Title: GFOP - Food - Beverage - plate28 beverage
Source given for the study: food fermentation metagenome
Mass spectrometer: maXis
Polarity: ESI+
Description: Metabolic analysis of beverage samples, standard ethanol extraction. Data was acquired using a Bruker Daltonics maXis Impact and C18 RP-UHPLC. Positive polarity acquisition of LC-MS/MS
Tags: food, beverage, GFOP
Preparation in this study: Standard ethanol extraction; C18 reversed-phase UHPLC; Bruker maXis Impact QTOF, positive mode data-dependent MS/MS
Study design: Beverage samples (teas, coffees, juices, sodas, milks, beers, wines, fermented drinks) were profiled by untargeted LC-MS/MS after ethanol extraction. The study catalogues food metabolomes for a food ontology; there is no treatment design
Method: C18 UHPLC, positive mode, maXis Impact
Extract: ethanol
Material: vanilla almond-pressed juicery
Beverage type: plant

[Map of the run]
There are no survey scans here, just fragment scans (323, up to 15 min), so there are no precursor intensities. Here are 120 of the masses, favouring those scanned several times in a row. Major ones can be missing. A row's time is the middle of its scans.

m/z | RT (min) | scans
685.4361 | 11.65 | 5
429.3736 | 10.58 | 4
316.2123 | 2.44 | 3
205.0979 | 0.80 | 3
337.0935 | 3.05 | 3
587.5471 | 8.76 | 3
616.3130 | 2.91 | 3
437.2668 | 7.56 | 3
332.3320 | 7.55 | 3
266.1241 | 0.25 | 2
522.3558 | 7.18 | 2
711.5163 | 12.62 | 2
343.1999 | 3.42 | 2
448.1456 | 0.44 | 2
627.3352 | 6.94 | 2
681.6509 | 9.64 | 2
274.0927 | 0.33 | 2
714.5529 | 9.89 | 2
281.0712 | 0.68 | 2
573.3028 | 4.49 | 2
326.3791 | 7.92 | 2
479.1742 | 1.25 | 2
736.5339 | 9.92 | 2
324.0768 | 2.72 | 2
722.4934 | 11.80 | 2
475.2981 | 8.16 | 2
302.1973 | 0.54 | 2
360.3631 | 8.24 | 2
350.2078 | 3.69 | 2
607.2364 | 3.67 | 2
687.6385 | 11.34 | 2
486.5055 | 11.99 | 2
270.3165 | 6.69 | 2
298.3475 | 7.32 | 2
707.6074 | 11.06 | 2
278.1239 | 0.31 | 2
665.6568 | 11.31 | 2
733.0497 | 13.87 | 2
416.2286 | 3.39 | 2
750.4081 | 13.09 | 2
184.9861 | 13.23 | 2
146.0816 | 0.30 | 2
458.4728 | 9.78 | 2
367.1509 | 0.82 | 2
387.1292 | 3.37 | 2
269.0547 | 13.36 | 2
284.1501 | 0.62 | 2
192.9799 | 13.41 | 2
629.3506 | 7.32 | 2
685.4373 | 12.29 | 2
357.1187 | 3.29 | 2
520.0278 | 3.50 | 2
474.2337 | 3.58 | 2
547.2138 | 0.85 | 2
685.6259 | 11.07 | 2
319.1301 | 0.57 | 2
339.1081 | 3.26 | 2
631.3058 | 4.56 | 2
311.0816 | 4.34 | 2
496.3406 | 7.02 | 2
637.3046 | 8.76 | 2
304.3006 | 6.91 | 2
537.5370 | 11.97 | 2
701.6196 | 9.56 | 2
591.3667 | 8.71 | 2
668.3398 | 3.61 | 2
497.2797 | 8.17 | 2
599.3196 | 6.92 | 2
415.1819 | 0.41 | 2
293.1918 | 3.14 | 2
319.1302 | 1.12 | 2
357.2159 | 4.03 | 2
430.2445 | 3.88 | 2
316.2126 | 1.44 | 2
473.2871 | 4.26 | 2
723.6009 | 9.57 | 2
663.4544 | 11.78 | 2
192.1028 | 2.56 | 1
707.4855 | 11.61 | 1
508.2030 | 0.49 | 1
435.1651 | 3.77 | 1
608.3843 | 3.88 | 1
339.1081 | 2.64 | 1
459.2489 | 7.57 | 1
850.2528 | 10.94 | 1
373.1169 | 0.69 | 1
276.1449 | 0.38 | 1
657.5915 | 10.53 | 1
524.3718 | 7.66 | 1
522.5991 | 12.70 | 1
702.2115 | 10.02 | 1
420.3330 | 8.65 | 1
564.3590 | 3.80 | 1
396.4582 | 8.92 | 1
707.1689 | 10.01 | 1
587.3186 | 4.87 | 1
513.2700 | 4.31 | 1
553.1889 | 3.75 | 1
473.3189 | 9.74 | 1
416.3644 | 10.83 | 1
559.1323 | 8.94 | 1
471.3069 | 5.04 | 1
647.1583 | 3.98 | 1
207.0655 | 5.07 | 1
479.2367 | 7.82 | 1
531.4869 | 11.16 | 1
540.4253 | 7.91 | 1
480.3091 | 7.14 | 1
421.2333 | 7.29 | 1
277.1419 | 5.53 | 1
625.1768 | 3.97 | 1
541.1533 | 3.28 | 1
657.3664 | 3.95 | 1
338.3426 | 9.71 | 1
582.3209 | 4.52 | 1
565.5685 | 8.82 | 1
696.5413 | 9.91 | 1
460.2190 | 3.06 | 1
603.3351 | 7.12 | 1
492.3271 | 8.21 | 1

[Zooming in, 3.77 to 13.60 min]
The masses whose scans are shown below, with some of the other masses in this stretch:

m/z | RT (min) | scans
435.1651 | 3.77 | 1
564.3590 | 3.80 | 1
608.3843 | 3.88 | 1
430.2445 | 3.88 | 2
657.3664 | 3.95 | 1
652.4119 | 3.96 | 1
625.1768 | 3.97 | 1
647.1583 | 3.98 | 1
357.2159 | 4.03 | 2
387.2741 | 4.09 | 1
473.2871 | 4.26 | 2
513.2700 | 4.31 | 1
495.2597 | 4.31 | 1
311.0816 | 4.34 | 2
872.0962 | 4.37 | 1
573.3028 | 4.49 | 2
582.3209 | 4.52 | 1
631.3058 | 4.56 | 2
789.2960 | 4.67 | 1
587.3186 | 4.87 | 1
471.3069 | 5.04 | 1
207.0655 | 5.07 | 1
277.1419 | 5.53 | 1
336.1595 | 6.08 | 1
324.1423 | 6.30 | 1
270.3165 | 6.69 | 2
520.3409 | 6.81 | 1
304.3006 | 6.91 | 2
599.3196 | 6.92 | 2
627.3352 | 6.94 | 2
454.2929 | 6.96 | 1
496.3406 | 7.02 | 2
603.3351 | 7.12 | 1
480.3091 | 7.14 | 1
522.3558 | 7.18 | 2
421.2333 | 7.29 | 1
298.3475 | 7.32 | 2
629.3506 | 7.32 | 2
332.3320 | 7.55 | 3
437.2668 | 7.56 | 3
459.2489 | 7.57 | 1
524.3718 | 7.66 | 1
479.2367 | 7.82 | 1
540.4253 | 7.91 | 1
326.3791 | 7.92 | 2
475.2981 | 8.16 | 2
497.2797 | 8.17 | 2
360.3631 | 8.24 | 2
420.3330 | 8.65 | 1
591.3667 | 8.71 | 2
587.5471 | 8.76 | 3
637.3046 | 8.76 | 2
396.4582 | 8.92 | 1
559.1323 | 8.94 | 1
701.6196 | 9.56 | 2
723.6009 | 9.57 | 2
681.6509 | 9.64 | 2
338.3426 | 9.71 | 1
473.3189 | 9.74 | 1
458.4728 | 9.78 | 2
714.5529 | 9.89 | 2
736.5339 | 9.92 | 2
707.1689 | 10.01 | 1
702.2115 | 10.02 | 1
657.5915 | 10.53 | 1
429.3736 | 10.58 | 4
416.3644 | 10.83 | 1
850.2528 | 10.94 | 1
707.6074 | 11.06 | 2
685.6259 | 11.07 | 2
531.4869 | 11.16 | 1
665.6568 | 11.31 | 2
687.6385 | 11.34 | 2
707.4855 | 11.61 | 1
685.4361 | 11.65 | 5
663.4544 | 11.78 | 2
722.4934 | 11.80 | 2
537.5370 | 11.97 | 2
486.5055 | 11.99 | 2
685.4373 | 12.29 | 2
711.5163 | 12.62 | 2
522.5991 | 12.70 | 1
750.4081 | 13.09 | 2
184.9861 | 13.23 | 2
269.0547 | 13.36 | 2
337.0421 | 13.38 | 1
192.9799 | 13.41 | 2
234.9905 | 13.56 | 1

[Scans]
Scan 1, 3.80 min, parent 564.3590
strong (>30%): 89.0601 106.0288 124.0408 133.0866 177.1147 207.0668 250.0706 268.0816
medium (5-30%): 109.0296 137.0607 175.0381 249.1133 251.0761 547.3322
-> Tentative composition C24H54NO13+. Confidence 0.73.
Peak assignments:
- 89.0601 C4H9O2+
- 109.0296 C6H5O2+
- 133.0866 C6H13O3+
- 137.0607 C8H9O2+
- 177.1147 C11H15NO+•
- 207.0668 C11H11O4+
- 249.1133 C14H17O4+
- 268.0816 C12H14NO6+
- 547.3322 C24H51O13+ (NH3 lost)

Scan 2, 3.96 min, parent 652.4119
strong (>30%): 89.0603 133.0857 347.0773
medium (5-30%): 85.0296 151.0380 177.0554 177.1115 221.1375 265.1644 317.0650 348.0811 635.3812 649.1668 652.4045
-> Tentative composition C28H62NO15+. The call may need more than this one scan.

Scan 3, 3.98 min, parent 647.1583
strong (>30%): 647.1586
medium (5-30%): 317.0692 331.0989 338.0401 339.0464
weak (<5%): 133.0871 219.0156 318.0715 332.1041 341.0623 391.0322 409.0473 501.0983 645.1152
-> Ion C28H32NaO16+, likely [M+Na]+ of C28H32O16; structure open. Confidence 0.98.
Peak assignments:
- 133.0871 C6H13O3+
- 331.0989 C21H15O4+
- 338.0401 C16H11NaO7+•
- 391.0322 C17H11O11+
- 647.1586 C28H32NaO16+ precursor
Ranked candidates for C28H32O16 [M+Na]+:
- 0.06 Isorhamnetin 3-O-neohesperidoside, COc1cc(-c2oc3cc(O)cc(O)c3c(=O)c2OC2OC(CO)C(O)C(O)C2OC2OC(C)C(O)C(O)C2O)ccc1O
- 0.04 7-O-Methylrutin, COc1cc(O)c2c(=O)c(OC3OC(COC4OC(C)C(O)C(O)C4O)C(O)C(O)C3O)c(-c3ccc(O)c(O)c3)oc2c1
- 0.90 none of these

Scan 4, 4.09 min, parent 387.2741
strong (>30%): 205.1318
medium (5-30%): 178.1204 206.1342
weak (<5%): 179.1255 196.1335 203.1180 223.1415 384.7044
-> Composition C20H36N4NaO2+; not identified further. Confidence 0.98.
Peak assignments:
- 178.1204 C9H17NNaO+
- 205.1318 C10H18N2NaO+

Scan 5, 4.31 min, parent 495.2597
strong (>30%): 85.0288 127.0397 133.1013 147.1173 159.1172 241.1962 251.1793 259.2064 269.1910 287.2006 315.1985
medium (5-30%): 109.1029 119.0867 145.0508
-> Composition C26H39O9+; not identified further. Confidence 0.90.
Peak assignments:
- 85.0288 C4H5O2+
- 119.0867 C9H11+
- 127.0397 C6H7O3+
- 133.1013 C10H13+
- 145.0508 C6H9O4+
- 147.1173 C11H15+
- 159.1172 C12H15+
- 241.1962 C18H25+
- 251.1793 C19H23+
- 259.2064 C18H27O+
- 269.1910 C19H25O+
- 287.2006 C19H27O2+

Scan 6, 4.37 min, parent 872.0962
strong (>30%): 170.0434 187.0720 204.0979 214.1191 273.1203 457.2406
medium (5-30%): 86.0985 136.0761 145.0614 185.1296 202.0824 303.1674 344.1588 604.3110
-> Low-mass fragments fit 145.0614 C5H9N2O3+.

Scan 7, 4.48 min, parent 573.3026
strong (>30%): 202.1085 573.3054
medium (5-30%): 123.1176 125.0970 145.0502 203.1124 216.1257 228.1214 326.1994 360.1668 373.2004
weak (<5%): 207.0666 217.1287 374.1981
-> Low-mass fragments fit 125.0970 C8H13O+, 123.1176 C9H15+.

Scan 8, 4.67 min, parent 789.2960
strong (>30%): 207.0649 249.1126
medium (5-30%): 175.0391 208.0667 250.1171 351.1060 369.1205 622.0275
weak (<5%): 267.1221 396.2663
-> Ion C39H49O17+, likely [M+H]+ of C39H48O17; structure open. Confidence 0.99.
Peak assignments:
- 175.0391 C10H7O3+
- 207.0649 C11H11O4+
- 249.1126 C14H17O4+
- 369.1205 C17H21O9+
Ranked candidates for C39H48O17 [M+H]+:
- 0.48 COc1cc(C=CC(=O)OCC2OC(OCC3C(CO)Cc4cc(OC)c(O)c(OC)c4C3c3cc(OC)c(O)c(OC)c3)C(O)C(O)C2O)cc(OC)c1O
- 0.06 COc1cc(C=CC(=O)OCC2OC(OCC3C(Cc4cc(OC)c(O)c(OC)c4)COC3c3cc(OC)c(O)c(OC)c3)C(O)C(O)C2O)cc(OC)c1O
- 0.06 COc1cc(C=CC(=O)OCC2OC(OCC3C(OC)Cc4cc(OC)c(O)c(OC)c4C3c3cc(OC)c(O)c(OC)c3)C(O)C(O)C2O)cc(OC)c1O
- 0.40 none of these

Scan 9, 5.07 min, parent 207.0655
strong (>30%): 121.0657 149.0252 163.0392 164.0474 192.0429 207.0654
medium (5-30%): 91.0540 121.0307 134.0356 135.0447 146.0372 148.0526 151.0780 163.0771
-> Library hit: Citropten; C11H10O4; [M+H]+; COc1cc(OC)c2ccc(=O)oc2c1.
Peak assignments:
- 121.0657 C8H9O+ (C3H2O3 lost)
- 135.0447 C8H7O2+ (C3H4O2 lost)
- 146.0372 C9H6O2+•
- 148.0526 C9H8O2+•
- 163.0392 C9H7O3+ (C2H4O lost)
- 164.0474 C9H8O3+•
- 192.0429 C10H8O4+•
- 207.0654 C11H11O4+ precursor

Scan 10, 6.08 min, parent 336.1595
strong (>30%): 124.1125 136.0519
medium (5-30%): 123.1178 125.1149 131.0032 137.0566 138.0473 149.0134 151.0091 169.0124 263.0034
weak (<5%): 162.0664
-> Formula candidates: C13H26N3O5S+, score 0.10. Low-mass fragments fit 124.1125 C8H14N+, 123.1178 C9H15+.

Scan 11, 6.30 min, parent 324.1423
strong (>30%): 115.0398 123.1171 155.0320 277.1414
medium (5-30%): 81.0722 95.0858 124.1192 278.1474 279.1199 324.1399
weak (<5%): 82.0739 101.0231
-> Ion C14H23NNaO6+, likely [M+Na]+ of C14H23NO6; structure open. Confidence 0.96. Likely class: Fatty Acyls.
Peak assignments:
- 95.0858 C7H11+
- 101.0231 C4H5O3+
- 115.0398 C5H7O3+
- 123.1171 C9H15+
- 155.0320 C5H8NaO4+
- 324.1399 C14H23NNaO6+ precursor

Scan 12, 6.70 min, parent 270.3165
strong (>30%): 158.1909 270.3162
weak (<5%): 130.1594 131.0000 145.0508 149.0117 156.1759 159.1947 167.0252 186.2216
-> [M]+ of C18H40N, probably Dimethyldioctylammonium, CCCCCCCC[N+](C)(C)CCCCCCCC. Confidence 0.83.
Peak assignments:
- 156.1759 C10H22N+
- 158.1909 C10H24N+
- 270.3162 C18H40N+ precursor
Ranked candidates for C18H40N [M]+:
- 0.83 Dimethyldioctylammonium, CCCCCCCC[N+](C)(C)CCCCCCCC
- 0.17 none of these

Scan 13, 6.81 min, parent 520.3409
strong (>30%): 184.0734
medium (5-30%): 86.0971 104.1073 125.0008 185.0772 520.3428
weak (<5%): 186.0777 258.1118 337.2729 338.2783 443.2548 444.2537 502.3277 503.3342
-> Fragments are those of a lysophosphatidylcholine. Mass fits LPC 18:2, C26H50NO7P, as [M+H]+. The chain is known only by its carbons and double bonds.
Peak assignments:
- 86.0971 C5H12N+
- 104.1073 C5H14NO+
- 125.0008 C2H6O4P+
- 184.0734 C5H15NO4P+
- 520.3428 C26H51NO7P+ precursor

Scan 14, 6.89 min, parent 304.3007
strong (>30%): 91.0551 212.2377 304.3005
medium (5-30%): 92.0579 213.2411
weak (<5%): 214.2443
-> Benzododecinium, CCCCCCCCCCCC[N+](C)(C)Cc1ccccc1 or a close isomer (C21H38N, [M]+). Confidence 0.97.
Peak assignments:
- 91.0551 C7H7+
- 212.2377 C14H30N+ (C7H8 lost)
- 304.3005 C21H38N+ precursor

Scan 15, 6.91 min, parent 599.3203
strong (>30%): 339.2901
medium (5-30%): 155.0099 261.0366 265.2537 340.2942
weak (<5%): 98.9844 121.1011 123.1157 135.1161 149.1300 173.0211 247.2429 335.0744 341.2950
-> Ion C27H52O12P+, likely [M+H]+ of C27H51O12P; structure open. Confidence 0.99.
Peak assignments:
- 265.2537 C18H33O+
- 339.2901 C21H39O3+

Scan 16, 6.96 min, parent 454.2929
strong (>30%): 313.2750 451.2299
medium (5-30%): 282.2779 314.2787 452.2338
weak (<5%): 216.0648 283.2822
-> Level 3: LPE 16:0 | C21H44NO7P | [M+H]+.
Peak assignments:
- 216.0648 C5H15NO6P+
- 313.2750 C19H37O3+

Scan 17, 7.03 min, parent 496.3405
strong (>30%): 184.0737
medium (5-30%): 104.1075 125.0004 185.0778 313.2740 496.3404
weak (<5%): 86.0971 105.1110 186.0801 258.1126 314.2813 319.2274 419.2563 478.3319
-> LPC 16:0, C24H50NO7P, [M+H]+; lysophosphatidylcholine by its class-specific fragments.
Peak assignments:
- 86.0971 C5H12N+
- 104.1075 C5H14NO+
- 125.0004 C2H6O4P+
- 184.0737 C5H15NO4P+
- 313.2740 C19H37O3+
- 496.3404 C24H51NO7P+ precursor

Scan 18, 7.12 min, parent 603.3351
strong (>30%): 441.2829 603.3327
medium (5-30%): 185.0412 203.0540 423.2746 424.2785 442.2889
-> Losses from the precursor: C6H10O5 to 441.2829, C6H12O6 to 423.2746.

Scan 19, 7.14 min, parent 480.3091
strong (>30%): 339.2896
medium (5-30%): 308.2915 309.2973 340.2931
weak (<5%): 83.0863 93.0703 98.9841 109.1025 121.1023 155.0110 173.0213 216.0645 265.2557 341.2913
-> lysophosphatidylethanolamine; LPE 18:1; C23H46NO7P; [M+H]+. Double-bond position and branching are not determined.
Peak assignments:
- 98.9841 H4O4P+
- 109.1025 C8H13+
- 155.0110 C3H8O5P+
- 216.0645 C5H15NO6P+
- 339.2896 C21H39O3+

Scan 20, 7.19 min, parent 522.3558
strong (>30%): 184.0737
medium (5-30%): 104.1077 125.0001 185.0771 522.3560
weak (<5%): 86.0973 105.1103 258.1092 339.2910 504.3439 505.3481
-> Fragments are those of a lysophosphatidylcholine. Mass fits LPC 18:1, C26H52NO7P, as [M+H]+.
Peak assignments:
- 104.1077 C5H14NO+
- 125.0001 C2H6O4P+
- 184.0737 C5H15NO4P+
- 522.3560 C26H53NO7P+ precursor

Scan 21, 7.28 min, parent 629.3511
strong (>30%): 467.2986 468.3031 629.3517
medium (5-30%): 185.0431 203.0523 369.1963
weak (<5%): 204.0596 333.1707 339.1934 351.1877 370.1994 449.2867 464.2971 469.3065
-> Ion C30H54NaO12+, likely [M+Na]+ of C30H54O12; structure open. This scan alone may not settle the call. Confidence 0.85.
Peak assignments:
- 185.0431 C6H10NaO5+
- 467.2986 C24H44NaO7+
- 629.3517 C30H54NaO12+ precursor
Ranked candidates for C30H54O12 [M+Na]+:
- 0.06 CCCCCCCCC=CCCCCCCCC(=O)OCC1OC(CO)(OC2OC(CO)C(O)C(O)C2O)C(O)C1O
- 0.05 CCCCCCCCC=CCCCCCCCC(=O)OC1C(O)C(CO)OC1(CO)OC1OC(CO)C(O)C(O)C1O
- 0.04 CCCCCCCCC=CCCCCCCCC(=O)OCC1OC(OC2OC(CO)C(O)C(O)C2O)C(O)C(O)C1O
- 0.03 CCCCCCCCC=CCCCCCCCC(=O)OCC1(OC2OC(CO)C(O)C(O)C2O)OC(CO)C(O)C1O
- 0.82 none of these

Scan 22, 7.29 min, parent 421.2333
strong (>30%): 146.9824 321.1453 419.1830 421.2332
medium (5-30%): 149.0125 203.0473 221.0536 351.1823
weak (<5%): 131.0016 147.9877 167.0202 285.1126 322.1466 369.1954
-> [M+Na]+ of C18H39O7P, probably Tri(butoxyethyl)phosphate, CCCCOCCOP(=O)(OCCOCCCC)OCCOCCCC. This scan alone may not settle the call. Confidence 0.85.
Peak assignments:
- 146.9824 C2H5NaO4P+
- 321.1453 C12H27NaO6P+
- 421.2332 C18H39NaO7P+ precursor
Ranked candidates for C18H39O7P [M+Na]+:
- 0.85 Tri(butoxyethyl)phosphate, CCCCOCCOP(=O)(OCCOCCCC)OCCOCCCC
- 0.15 none of these

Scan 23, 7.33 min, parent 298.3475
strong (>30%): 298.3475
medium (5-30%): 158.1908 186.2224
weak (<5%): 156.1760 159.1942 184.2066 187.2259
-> Composition C20H44N+; not identified further. Confidence 1.00.
Peak assignments:
- 156.1760 C10H22N+
- 158.1908 C10H24N+
- 184.2066 C12H26N+
- 186.2224 C12H28N+
- 298.3475 C20H44N+ precursor

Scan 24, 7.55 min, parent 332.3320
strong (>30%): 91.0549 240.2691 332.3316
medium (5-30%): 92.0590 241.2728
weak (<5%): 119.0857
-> Benzyl-dimethyl-tetradecylammonium, CCCCCCCCCCCCCC[N+](C)(C)Cc1ccccc1 or a close isomer (C23H42N, [M]+). Confidence 0.97. Likely class: Benzene and substituted derivatives.
Peak assignments:
- 91.0549 C7H7+
- 240.2691 C16H34N+ (C7H8 lost)
- 332.3316 C23H42N+ precursor

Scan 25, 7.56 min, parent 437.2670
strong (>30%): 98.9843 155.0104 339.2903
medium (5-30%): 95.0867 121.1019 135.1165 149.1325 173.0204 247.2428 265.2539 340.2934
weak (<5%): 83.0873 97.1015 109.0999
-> Lipid LPA 18:1 (C21H41O7P, [M+H]+), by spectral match.
Peak assignments:
- 95.0867 C7H11+
- 97.1015 C7H13+
- 98.9843 H4O4P+
- 121.1019 C9H13+
- 135.1165 C10H15+
- 149.1325 C11H17+
- 155.0104 C3H8O5P+
- 247.2428 C18H31+
- 265.2539 C18H33O+
- 339.2903 C21H39O3+ (H3PO4 lost)

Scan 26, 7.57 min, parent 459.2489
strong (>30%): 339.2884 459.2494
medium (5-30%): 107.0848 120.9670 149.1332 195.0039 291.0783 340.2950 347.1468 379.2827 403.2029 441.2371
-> Comes out with scan 25, and together they fit one molecule, C21H41O7P, as [M+H]+ there and [M+Na]+ here. [M+Na]+ of C21H41O7P. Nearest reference: LPA 18:1; the fit is partial.
Peak assignments:
- 195.0039 C3H9NaO6P+
- 339.2884 C19H40NaO3+
- 379.2827 C21H40NaO4+ (HPO3 lost)
- 441.2371 C21H39NaO6P+ (H2O lost)
- 459.2494 C21H41NaO7P+ precursor

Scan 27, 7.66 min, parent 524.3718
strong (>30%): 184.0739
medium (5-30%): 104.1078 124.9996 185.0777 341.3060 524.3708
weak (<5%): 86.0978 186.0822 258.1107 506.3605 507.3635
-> LPC 18:0, C26H54NO7P, [M+H]+; lysophosphatidylcholine by its class-specific fragments.
Peak assignments:
- 104.1078 C5H14NO+
- 124.9996 C2H6O4P+
- 184.0739 C5H15NO4P+
- 341.3060 C21H41O3+
- 506.3605 C26H53NO6P+ (H2O lost)
- 524.3708 C26H55NO7P+ precursor

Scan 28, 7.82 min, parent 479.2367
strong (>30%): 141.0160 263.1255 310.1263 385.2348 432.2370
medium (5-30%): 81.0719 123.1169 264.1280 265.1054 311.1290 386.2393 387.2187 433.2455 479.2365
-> Ion C22H36N2NaO8+, likely [M+Na]+ of C22H36N2O8; structure open. Confidence 0.92.
Peak assignments:
- 123.1169 C9H15+
- 141.0160 C4H6NaO4+
- 265.1054 C12H18NaO5+
- 310.1263 C13H21NNaO6+
- 385.2348 C19H33N2O6+ (C3H3NaO2 lost)
- 479.2365 C22H36N2NaO8+ precursor

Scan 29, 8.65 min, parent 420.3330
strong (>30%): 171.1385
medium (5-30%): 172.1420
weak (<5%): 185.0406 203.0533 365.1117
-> Tentative composition C22H46NO6+. Confidence 0.90.
Peak assignments:
- 171.1385 C10H19O2+

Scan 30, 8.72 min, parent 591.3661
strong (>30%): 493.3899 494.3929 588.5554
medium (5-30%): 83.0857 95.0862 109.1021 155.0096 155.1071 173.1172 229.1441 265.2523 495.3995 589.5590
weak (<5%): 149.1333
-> Tentatively the lipid PA 27:2;O (C30H55O9P, [M+H]+). Confidence 0.65.
Peak assignments:
- 83.0857 C6H11+
- 95.0862 C7H11+
- 109.1021 C8H13+
- 149.1333 C11H17+
- 155.1071 C9H15O2+
- 173.1172 C9H17O3+
- 229.1441 C12H21O4+
- 265.2523 C18H33O+
- 493.3899 C30H53O5+ (H3PO4 lost)

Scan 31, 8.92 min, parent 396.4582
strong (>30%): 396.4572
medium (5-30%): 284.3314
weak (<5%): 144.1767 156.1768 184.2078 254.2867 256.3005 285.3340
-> Formula candidates: C27H58N+, score 0.53. If C27H58N+: fragment formulas: 284.3314 C19H42N+, 256.3005 C17H38N+.

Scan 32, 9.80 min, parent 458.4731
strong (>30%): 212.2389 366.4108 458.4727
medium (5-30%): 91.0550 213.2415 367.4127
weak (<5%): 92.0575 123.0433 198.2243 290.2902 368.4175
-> [M]+ of C32H60N; probably benzyl-didodecyl-methylazanium, CCCCCCCCCCCC[N+](C)(CCCCCCCCCCCC)Cc1ccccc1 or a near isomer. Confidence 0.76.
Peak assignments:
- 91.0550 C7H7+
- 212.2389 C14H30N+
- 366.4108 C25H52N+ (C7H8 lost)
- 458.4727 C32H60N+ precursor

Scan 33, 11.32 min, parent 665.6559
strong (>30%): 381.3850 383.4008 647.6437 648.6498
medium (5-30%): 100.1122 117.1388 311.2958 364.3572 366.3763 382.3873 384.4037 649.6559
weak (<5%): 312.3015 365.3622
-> Low-mass fragments fit 117.1388 C6H17N2+, 100.1122 C6H14N+.

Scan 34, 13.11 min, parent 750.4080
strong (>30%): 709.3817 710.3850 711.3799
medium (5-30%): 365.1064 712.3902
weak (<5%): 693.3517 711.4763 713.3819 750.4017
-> Formula candidates: C37H61NNaO13+, score 0.09.

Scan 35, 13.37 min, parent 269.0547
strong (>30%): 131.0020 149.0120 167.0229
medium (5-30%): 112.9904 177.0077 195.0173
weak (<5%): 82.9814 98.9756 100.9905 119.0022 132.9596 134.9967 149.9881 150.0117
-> Likely metal adduct ion. Confidence 0.70.

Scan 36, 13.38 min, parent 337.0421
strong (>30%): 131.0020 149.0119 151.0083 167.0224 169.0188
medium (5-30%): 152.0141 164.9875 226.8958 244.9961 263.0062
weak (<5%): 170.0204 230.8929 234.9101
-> Likely metal adduct ion. Confidence 0.69.

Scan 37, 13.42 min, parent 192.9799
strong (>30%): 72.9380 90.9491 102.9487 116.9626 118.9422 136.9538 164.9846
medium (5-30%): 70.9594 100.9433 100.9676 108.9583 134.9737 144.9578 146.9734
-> Likely inorganic or metal-containing ion. Confidence 0.80.

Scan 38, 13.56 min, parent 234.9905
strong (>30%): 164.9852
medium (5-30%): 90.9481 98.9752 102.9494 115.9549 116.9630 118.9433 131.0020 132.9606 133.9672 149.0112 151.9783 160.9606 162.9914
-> Likely inorganic or metal-containing ion. Confidence 0.80.

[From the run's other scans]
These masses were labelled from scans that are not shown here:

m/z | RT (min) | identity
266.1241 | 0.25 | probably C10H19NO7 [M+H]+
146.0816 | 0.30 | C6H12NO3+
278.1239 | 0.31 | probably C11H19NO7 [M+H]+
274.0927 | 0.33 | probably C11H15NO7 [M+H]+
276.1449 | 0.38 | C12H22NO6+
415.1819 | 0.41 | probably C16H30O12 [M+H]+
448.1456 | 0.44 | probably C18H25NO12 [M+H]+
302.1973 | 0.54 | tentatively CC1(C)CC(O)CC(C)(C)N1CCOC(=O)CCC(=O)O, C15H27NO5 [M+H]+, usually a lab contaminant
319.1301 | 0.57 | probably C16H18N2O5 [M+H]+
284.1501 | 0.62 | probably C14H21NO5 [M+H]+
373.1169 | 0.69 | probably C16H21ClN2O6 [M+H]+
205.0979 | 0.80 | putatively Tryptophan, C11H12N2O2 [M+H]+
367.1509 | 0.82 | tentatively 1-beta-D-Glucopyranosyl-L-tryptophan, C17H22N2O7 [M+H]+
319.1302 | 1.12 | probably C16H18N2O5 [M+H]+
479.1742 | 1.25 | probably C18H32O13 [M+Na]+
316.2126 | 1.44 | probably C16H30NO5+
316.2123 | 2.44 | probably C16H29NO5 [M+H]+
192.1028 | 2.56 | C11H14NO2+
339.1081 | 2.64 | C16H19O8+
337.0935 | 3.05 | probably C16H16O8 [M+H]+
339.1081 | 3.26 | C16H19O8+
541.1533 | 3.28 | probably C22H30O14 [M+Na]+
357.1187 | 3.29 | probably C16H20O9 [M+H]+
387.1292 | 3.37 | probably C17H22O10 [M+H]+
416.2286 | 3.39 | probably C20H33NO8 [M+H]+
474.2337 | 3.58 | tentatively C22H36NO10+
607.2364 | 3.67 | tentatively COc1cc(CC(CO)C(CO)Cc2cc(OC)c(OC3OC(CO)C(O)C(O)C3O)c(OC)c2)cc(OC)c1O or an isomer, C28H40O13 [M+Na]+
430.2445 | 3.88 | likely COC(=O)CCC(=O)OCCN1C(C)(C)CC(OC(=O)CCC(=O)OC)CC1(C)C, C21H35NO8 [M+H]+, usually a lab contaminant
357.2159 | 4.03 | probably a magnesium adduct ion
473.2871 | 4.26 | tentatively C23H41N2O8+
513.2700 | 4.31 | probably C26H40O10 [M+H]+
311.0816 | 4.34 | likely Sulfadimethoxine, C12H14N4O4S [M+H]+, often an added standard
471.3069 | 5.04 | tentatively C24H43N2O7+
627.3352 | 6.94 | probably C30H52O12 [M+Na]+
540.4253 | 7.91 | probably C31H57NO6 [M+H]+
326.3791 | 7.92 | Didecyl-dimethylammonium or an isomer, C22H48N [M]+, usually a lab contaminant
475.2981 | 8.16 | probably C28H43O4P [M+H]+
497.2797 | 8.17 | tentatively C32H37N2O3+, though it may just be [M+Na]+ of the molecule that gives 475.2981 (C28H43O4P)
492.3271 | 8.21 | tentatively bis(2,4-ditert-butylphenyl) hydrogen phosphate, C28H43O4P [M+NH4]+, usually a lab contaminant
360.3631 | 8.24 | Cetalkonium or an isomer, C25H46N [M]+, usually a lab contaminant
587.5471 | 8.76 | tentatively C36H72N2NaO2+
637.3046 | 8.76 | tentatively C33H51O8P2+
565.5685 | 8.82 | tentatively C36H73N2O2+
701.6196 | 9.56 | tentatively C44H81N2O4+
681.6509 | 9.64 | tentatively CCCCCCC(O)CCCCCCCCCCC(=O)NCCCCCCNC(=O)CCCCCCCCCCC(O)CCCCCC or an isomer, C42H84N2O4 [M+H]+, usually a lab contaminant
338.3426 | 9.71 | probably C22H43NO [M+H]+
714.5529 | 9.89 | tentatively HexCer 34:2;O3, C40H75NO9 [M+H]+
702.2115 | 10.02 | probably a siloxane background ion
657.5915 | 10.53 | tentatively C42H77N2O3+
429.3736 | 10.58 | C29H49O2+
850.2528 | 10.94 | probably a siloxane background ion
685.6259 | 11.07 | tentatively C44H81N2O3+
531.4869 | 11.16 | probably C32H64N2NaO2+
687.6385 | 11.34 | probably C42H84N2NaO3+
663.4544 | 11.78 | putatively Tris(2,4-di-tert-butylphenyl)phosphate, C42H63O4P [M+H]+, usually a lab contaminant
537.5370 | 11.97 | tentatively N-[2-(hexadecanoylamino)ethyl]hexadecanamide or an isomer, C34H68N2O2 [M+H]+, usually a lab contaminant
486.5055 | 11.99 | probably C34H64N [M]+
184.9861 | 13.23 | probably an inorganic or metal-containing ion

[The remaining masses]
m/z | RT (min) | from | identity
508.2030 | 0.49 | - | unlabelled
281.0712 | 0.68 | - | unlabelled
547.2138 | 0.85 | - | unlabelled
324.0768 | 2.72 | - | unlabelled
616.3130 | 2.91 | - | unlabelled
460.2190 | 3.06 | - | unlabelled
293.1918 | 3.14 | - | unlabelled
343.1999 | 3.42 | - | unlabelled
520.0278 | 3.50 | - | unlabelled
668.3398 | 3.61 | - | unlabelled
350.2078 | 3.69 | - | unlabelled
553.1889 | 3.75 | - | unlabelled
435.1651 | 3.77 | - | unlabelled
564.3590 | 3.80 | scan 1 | tentatively C24H54NO13+
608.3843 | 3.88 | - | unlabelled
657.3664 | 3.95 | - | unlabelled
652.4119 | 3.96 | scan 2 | tentatively C28H62NO15+
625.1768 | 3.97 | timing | probably [M+H]+ of the molecule that gives 647.1583 (C28H32O16)
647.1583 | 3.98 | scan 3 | probably C28H32O16 [M+Na]+
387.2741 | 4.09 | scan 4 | C20H36N4NaO2+
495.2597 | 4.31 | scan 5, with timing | probably [M+H-H2O]+ of the molecule that gives 513.2700 (C26H40O10)
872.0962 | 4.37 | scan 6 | unlabelled
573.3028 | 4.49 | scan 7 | unlabelled
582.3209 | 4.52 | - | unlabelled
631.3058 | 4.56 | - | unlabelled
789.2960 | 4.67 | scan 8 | probably C39H48O17 [M+H]+
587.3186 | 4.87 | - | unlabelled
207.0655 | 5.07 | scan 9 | putatively Citropten, C11H10O4 [M+H]+
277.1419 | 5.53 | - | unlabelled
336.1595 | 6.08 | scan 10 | unlabelled
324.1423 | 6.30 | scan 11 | probably C14H23NO6 [M+Na]+
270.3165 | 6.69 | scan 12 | likely Dimethyldioctylammonium, C18H40N [M]+, usually a lab contaminant
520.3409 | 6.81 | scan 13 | LPC 18:2, C26H50NO7P [M+H]+
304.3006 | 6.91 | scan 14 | Benzododecinium or an isomer, C21H38N [M]+, usually a lab contaminant
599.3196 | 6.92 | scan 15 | probably C27H51O12P [M+H]+
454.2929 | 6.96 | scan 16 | LPE 16:0, C21H44NO7P [M+H]+
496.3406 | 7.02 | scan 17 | LPC 16:0, C24H50NO7P [M+H]+
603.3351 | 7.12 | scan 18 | unlabelled
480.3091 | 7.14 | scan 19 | LPE 18:1, C23H46NO7P [M+H]+
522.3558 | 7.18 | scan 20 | LPC 18:1, C26H52NO7P [M+H]+
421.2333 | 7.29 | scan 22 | likely Tri(butoxyethyl)phosphate, C18H39O7P [M+Na]+, usually a lab contaminant
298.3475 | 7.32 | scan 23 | C20H44N+
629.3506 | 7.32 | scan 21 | probably C30H54O12 [M+Na]+
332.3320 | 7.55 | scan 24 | Benzyl-dimethyl-tetradecylammonium or an isomer, C23H42N [M]+, usually a lab contaminant
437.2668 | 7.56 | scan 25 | putatively LPA 18:1, C21H41O7P [M+H]+
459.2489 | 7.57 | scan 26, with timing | probably [M+Na]+ of the molecule that gives 437.2668 (putatively LPA 18:1)
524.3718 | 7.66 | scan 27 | LPC 18:0, C26H54NO7P [M+H]+
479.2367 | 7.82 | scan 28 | probably C22H36N2O8 [M+Na]+
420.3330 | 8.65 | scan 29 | tentatively C22H46NO6+
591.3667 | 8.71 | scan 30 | tentatively PA 27:2;O, C30H55O9P [M+H]+
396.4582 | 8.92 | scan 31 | unlabelled
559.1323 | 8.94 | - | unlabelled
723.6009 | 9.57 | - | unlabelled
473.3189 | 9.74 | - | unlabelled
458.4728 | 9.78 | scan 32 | likely benzyl-didodecyl-methylazanium or an isomer, C32H60N [M]+, usually a lab contaminant
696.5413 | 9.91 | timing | probably [M+H-H2O]+ of the molecule that gives 714.5529 (tentatively HexCer 34:2;O3)
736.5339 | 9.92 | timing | probably [M+Na]+ of the molecule that gives 714.5529 (tentatively HexCer 34:2;O3)
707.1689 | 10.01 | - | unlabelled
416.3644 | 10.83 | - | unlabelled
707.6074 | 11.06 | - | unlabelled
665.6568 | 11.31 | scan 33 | unlabelled
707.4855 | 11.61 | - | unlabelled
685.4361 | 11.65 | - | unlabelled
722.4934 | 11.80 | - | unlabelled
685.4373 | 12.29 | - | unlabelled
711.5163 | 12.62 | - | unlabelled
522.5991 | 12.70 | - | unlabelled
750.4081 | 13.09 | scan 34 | unlabelled
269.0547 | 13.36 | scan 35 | probably a metal adduct ion
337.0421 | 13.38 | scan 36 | probably a metal adduct ion
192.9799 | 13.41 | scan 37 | probably an inorganic or metal-containing ion
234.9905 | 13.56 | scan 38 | probably an inorganic or metal-containing ion
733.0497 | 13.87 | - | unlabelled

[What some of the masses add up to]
- At 3.98 min, 2 masses probably come from one molecule, C28H32O16: 647.1583 [M+Na]+ and 625.1768 [M+H]+.
- At 4.31 min, 2 masses probably come from one molecule, C26H40O10: 513.2700 [M+H]+ and 495.2597 [M+H-H2O]+.
- At 7.56 min, 2 masses probably come from one molecule, putatively LPA 18:1 (C21H41O7P): 437.2668 [M+H]+ and 459.2489 [M+Na]+.
- At 9.89 min, 3 masses probably come from one molecule, tentatively HexCer 34:2;O3 (C40H75NO9): 714.5529 [M+H]+, 736.5339 [M+Na]+ and 696.5413 [M+H-H2O]+.